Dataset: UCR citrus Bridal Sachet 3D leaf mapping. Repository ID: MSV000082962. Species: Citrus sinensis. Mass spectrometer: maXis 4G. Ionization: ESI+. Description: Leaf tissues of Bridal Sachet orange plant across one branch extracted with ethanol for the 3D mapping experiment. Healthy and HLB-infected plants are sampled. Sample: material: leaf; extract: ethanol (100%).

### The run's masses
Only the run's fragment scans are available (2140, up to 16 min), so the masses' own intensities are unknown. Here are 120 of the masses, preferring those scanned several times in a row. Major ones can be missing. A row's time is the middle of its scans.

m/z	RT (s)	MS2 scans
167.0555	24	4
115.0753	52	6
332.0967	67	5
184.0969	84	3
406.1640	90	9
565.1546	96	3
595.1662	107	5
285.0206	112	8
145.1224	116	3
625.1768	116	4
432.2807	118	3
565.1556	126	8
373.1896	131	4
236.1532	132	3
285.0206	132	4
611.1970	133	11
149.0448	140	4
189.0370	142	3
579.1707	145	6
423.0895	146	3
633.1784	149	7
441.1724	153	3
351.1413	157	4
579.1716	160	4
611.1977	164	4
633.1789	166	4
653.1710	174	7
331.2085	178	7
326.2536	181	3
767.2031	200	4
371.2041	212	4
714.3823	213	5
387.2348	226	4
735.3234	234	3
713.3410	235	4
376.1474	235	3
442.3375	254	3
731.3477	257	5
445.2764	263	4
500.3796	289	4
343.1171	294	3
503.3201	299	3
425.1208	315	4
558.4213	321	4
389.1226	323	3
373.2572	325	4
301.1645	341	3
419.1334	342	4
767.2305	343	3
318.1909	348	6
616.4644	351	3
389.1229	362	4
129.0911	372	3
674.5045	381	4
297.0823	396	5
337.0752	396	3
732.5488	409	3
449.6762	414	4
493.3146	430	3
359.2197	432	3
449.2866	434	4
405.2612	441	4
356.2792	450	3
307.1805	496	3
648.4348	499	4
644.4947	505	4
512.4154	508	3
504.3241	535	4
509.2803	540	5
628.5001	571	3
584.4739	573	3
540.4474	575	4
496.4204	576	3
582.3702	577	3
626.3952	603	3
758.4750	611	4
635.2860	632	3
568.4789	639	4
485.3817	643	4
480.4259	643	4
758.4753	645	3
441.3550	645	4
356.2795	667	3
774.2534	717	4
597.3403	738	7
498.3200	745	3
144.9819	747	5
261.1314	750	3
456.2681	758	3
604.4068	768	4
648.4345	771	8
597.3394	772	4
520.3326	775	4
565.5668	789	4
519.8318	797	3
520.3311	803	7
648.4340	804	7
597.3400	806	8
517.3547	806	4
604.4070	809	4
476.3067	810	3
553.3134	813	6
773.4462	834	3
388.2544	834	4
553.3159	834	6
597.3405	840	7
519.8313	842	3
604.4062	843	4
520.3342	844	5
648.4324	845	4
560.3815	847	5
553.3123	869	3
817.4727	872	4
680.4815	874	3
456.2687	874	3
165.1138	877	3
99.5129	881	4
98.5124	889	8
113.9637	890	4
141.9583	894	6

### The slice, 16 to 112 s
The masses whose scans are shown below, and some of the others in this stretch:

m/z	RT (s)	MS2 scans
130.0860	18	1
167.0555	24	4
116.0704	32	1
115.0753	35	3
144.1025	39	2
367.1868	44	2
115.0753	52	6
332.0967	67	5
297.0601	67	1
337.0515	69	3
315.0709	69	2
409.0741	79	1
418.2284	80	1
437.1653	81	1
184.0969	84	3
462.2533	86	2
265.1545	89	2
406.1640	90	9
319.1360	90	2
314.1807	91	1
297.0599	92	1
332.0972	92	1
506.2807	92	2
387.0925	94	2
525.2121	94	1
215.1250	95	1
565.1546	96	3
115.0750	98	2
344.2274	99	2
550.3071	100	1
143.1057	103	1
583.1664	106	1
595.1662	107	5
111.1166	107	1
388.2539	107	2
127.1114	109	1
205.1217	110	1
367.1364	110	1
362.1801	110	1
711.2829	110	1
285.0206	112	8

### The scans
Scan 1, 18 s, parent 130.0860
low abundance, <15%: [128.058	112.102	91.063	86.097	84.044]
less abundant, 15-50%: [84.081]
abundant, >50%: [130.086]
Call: C6H12NO2+; most likely C6H11NO2 as [M+H]+. No structure assigned. Confidence 0.94. Class: Carboxylic acids and derivatives.
Candidates for C6H11NO2 [M+H]+, with the chance of each: Pipecolic acid, O=C(O)C1CCCCN1 18%; 2-imino-3-methylpentanoic acid, CCC(C)C(=N)C(=O)O 3%; 2-iminohexanoic acid, CCCCC(=N)C(=O)O 3%; not listed 76%
Annotated peaks: 84.044 C4H6NO+ loss of C2H6O; 84.081 C5H10N+ loss of CH2O2; 86.097 C5H12N+ loss of CO2; 130.086 precursor

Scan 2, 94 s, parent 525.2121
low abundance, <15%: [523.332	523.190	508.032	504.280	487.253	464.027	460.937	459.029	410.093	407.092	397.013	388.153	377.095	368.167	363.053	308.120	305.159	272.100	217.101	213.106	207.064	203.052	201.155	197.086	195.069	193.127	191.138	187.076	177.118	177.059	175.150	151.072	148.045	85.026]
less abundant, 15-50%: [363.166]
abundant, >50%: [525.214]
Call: Ion formula probably C20H38NaO14+. Another ion of the same compound would help confirm this.

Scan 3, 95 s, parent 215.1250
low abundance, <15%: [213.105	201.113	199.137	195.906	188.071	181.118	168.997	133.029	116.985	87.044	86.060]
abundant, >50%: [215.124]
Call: Composition C9H20NaO4+; not identified further. Another ion of the same compound would help confirm this.

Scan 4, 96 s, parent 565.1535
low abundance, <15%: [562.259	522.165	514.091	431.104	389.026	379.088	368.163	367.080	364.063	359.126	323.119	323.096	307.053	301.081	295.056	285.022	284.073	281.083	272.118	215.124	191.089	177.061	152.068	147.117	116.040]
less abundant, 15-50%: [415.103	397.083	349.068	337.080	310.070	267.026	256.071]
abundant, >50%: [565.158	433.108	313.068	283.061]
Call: C26H29O14+; most likely C26H28O14 as [M+H]+. No structure assigned. Confidence 0.74.
Annotated peaks: 147.117 C11H15+; 191.089 C8H15O5+; 283.061 C16H11O5+; 285.022 C11H9O9+; 295.056 C17H11O5+; 313.068 C17H13O6+; 323.096 C12H19O10+; 359.126 C23H19O4+; 367.080 C20H15O7+; 379.088 C14H19O12+; 433.108 C21H21O10+; 565.158 precursor

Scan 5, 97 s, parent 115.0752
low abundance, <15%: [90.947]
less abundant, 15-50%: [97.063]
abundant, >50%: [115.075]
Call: C6H11O2+; most likely C6H10O2 as [M+H]+. No structure assigned. Confidence 0.90.
Candidates for C6H10O2 [M+H]+, with the chance of each: Cyclopentanecarboxylic acid, O=C(O)C1CCCC1 14%; 5-Hexanolide, CC1CCCC(=O)O1 4%; Hexane-2,5-dione, CC(=O)CCC(C)=O 4%; Gamma-Caprolactone, CCC1CCC(=O)O1 3%; not listed 75%
Annotated peaks: 97.063 C6H9O+ loss of H2O; 115.075 precursor

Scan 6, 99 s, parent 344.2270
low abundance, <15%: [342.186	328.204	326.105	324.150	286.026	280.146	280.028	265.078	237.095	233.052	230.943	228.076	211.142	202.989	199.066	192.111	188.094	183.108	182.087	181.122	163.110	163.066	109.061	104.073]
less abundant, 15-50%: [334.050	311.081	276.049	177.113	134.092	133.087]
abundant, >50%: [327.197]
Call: Ion formula probably C14H34NO8+. This scan alone may not settle the call.

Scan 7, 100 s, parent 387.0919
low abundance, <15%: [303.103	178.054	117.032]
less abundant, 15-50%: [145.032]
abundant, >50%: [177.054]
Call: C16H19O11+; most likely C16H18O11 as [M+H]+. No structure assigned. This scan alone may not settle the call. Confidence 0.92.
Candidates for C16H18O11 [M+H]+, with the chance of each: O-Feruloylgalactaric acid, COc1cc(C=CC(=O)OC(C(=O)O)C(O)C(O)C(O)C(=O)O)ccc1O 26%; not listed 74%
Annotated peaks: 117.032 C8H5O+; 177.054 C10H9O3+

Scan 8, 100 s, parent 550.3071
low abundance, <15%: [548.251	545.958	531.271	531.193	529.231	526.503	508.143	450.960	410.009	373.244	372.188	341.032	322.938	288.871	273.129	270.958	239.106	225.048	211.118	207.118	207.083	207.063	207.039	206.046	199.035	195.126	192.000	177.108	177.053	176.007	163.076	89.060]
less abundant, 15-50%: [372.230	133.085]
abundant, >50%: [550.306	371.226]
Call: C22H48NO14+; most likely C22H44O14 as [M+NH4]+. No structure assigned. Confidence 0.88. Class: Organooxygen compounds. This scan alone may not settle the call.
Candidates for C22H44O14 [M+NH4]+, with the chance of each: OCCOCCOCCOCCOCCOCCOCCOCCOC1OC(CO)C(O)C(O)C1O (in silico) 16%; not listed 84%
Annotated peaks: 89.060 C4H9O2+; 133.085 C6H13O3+; 163.076 C10H11O2+; 177.053 C10H9O3+; 207.063 C11H11O4+; 207.118 C16H15+; 211.118 C8H19O6+; 239.106 C16H15O2+; 273.129 C20H17O+; 371.226 C16H35O9+; 372.188 C14H30NO10+; 550.306 precursor

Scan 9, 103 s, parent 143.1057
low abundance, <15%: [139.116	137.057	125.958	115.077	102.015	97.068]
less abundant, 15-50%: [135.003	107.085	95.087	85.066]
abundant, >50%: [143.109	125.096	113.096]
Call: Tentative formulas, best first: C8H15O2+, score 0.73. If right, neutral C8H14O2, [M+H]+. Under C8H15O2+: assigned product ions: 125.096 C8H13O+, 113.096 C7H13O+, 107.085 C8H11+. Neutral losses: H2O to 125.096, CH2O to 113.096, 2 H2O to 107.085.

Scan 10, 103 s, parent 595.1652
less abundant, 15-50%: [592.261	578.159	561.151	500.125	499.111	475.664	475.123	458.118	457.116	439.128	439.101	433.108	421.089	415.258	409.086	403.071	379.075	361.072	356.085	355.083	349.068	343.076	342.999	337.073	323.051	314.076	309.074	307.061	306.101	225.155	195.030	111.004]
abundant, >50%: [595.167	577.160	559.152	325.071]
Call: Composition C27H31O15+; not identified further. Confidence 0.99.
Annotated peaks: 195.030 C9H7O5+; 307.061 C18H11O5+; 309.074 C18H13O5+; 325.071 C18H13O6+; 361.072 C14H17O11+; 403.071 C12H19O15+; 433.108 C21H21O10+; 457.116 C16H25O15+; 475.123 C23H23O11+; 499.111 C21H23O14+ loss of C6H8O; 595.167 precursor

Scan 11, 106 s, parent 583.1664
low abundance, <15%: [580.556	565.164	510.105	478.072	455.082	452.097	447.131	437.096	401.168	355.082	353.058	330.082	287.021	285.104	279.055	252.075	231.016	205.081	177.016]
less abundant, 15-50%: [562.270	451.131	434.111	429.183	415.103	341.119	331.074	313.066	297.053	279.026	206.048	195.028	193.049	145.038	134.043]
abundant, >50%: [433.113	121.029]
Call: Composition C26H31O15+; not identified further. This scan alone may not settle the call. Confidence 0.93.
Annotated peaks: 121.029 C7H5O2+; 177.016 C9H5O4+; 193.049 C10H9O4+; 195.028 C9H7O5+; 287.021 C7H11O12+; 341.119 C16H21O8+; 355.082 C19H15O7+; 433.113 C21H21O10+; 455.082 C19H19O13+

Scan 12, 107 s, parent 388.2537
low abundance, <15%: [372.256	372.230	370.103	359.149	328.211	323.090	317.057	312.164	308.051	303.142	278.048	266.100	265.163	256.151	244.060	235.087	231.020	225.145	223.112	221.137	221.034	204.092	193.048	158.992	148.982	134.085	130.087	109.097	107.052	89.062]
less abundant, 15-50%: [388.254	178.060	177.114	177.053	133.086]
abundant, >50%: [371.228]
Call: Composition C16H38NO9+; not identified further. Confidence 0.97. Class: Organooxygen compounds. This scan alone may not settle the call.
Annotated peaks: 133.086 C6H13O3+; 177.053 C10H9O3+; 225.145 C13H21O3+; 371.228 C16H35O9+ loss of NH3; 388.254 precursor

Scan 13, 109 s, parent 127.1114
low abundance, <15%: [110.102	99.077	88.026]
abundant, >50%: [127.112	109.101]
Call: C8H15O+; most likely C8H14O as [M+H]+. No structure assigned. Confidence 0.85.
Annotated peaks: 109.101 C8H13+ loss of H2O; 127.112 precursor

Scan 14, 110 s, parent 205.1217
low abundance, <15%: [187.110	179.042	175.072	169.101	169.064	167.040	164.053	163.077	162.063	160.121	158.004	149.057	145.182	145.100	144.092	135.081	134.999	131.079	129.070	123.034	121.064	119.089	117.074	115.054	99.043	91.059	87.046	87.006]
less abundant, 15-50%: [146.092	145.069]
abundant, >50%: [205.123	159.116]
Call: Ion formula probably C13H17O2+.

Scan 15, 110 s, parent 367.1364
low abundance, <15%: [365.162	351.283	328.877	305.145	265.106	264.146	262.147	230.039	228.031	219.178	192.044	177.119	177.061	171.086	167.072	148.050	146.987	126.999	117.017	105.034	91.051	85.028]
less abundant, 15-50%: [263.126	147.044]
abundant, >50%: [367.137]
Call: C16H24NaO8+; most likely C16H24O8 as [M+Na]+. No structure assigned. This scan alone may not settle the call. Confidence 0.92.
Annotated peaks: 85.028 C4H5O2+; 105.034 C7H5O+; 117.017 C4H5O4+; 126.999 C3H4NaO4+; 147.044 C9H7O2+; 367.137 precursor

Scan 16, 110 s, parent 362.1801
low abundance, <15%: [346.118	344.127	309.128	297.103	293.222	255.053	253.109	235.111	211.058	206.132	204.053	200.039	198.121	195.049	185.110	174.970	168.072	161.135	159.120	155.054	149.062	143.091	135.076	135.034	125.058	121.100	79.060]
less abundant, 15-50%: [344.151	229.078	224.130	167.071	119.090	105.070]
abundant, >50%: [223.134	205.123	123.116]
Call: Comes out with scan 15, and together they fit one molecule, C16H24O8, as [M+Na]+ there and [M+NH4]+ here. So this ion is probably C16H28NO8+.
Annotated peaks: 105.070 C8H9+; 121.100 C9H13+; 123.116 C9H15+; 125.058 C7H9O2+; 155.054 C4H11O6+; 167.071 C9H11O3+; 195.049 C6H11O7+; 200.039 C4H10NO8+; 205.123 C13H17O2+; 223.134 C13H19O3+; 253.109 C13H17O5+

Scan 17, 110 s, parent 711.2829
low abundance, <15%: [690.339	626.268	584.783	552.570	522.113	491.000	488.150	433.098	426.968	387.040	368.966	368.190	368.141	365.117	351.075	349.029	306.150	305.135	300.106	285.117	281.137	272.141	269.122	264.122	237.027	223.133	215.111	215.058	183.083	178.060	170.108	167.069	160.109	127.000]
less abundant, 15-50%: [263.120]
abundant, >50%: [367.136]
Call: Appears at about the same time as scan 15, and the two masses fit one molecule, C16H24O8, as [M+Na]+ there and [2M+Na]+ here. So this ion is probably C32H48NaO16+.
Annotated peaks: 127.000 C3H4NaO4+; 167.069 C9H11O3+; 223.133 C13H19O3+; 269.122 C10H21O8+; 285.117 C10H21O9+; 368.966 C11H6NaO13+; 433.098 C17H21O13+

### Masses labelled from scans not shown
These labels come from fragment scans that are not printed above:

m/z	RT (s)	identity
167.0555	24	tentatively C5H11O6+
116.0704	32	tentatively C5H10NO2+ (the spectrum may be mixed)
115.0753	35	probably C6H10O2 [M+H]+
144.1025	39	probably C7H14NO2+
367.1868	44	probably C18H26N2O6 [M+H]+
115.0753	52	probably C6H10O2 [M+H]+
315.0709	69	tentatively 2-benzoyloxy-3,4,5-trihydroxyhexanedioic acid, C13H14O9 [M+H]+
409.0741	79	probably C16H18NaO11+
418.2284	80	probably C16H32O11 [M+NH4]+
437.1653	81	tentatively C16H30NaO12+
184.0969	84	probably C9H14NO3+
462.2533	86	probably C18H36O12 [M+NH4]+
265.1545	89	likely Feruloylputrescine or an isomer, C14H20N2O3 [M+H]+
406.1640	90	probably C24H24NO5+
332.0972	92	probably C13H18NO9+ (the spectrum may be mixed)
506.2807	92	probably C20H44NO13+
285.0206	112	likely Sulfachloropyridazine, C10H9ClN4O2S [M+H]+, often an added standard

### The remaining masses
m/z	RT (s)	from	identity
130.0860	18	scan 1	probably C6H11NO2 [M+H]+
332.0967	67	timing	probably [M+NH4]+ of the molecule that gives 315.0709 (C13H14O9)
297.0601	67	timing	probably [M+H-H2O]+ of the molecule that gives 315.0709 (C13H14O9)
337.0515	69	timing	probably [M+Na]+ of the molecule that gives 315.0709 (C13H14O9)
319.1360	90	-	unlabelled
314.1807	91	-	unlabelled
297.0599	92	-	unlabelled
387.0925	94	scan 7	probably C16H18O11 [M+H]+
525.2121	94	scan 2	tentatively C20H38NaO14+
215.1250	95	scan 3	probably C9H20NaO4+
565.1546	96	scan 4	probably C26H28O14 [M+H]+
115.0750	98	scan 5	probably C6H10O2 [M+H]+
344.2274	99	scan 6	tentatively C14H34NO8+, in a PEG-type series, so probably a contaminant
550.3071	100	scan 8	probably C22H44O14 [M+NH4]+
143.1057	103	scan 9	unlabelled
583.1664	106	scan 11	probably C26H31O15+
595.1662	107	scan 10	C27H31O15+
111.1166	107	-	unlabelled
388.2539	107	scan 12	probably C16H38NO9+, in a PEG-type series, so probably a contaminant
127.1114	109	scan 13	probably C8H14O [M+H]+
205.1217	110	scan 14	tentatively C13H17O2+
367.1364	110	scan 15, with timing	probably [M+Na]+ of the molecule that gives 362.1801 (C16H24O8)
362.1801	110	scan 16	probably C16H24O8 [M+NH4]+
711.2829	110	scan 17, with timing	probably [2M+Na]+ of the molecule that gives 362.1801 (C16H24O8)

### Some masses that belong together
- At 69 s, 4 masses probably come from one molecule, tentatively 2-benzoyloxy-3,4,5-trihydroxyhexanedioic acid (C13H14O9): 315.0709 [M+H]+, 337.0515 [M+Na]+, 332.0967 [M+NH4]+ and 297.0601 [M+H-H2O]+.
- At 110 s, 3 masses probably come from one molecule, C16H24O8: 362.1801 [M+NH4]+, 367.1364 [M+Na]+ and 711.2829 [2M+Na]+.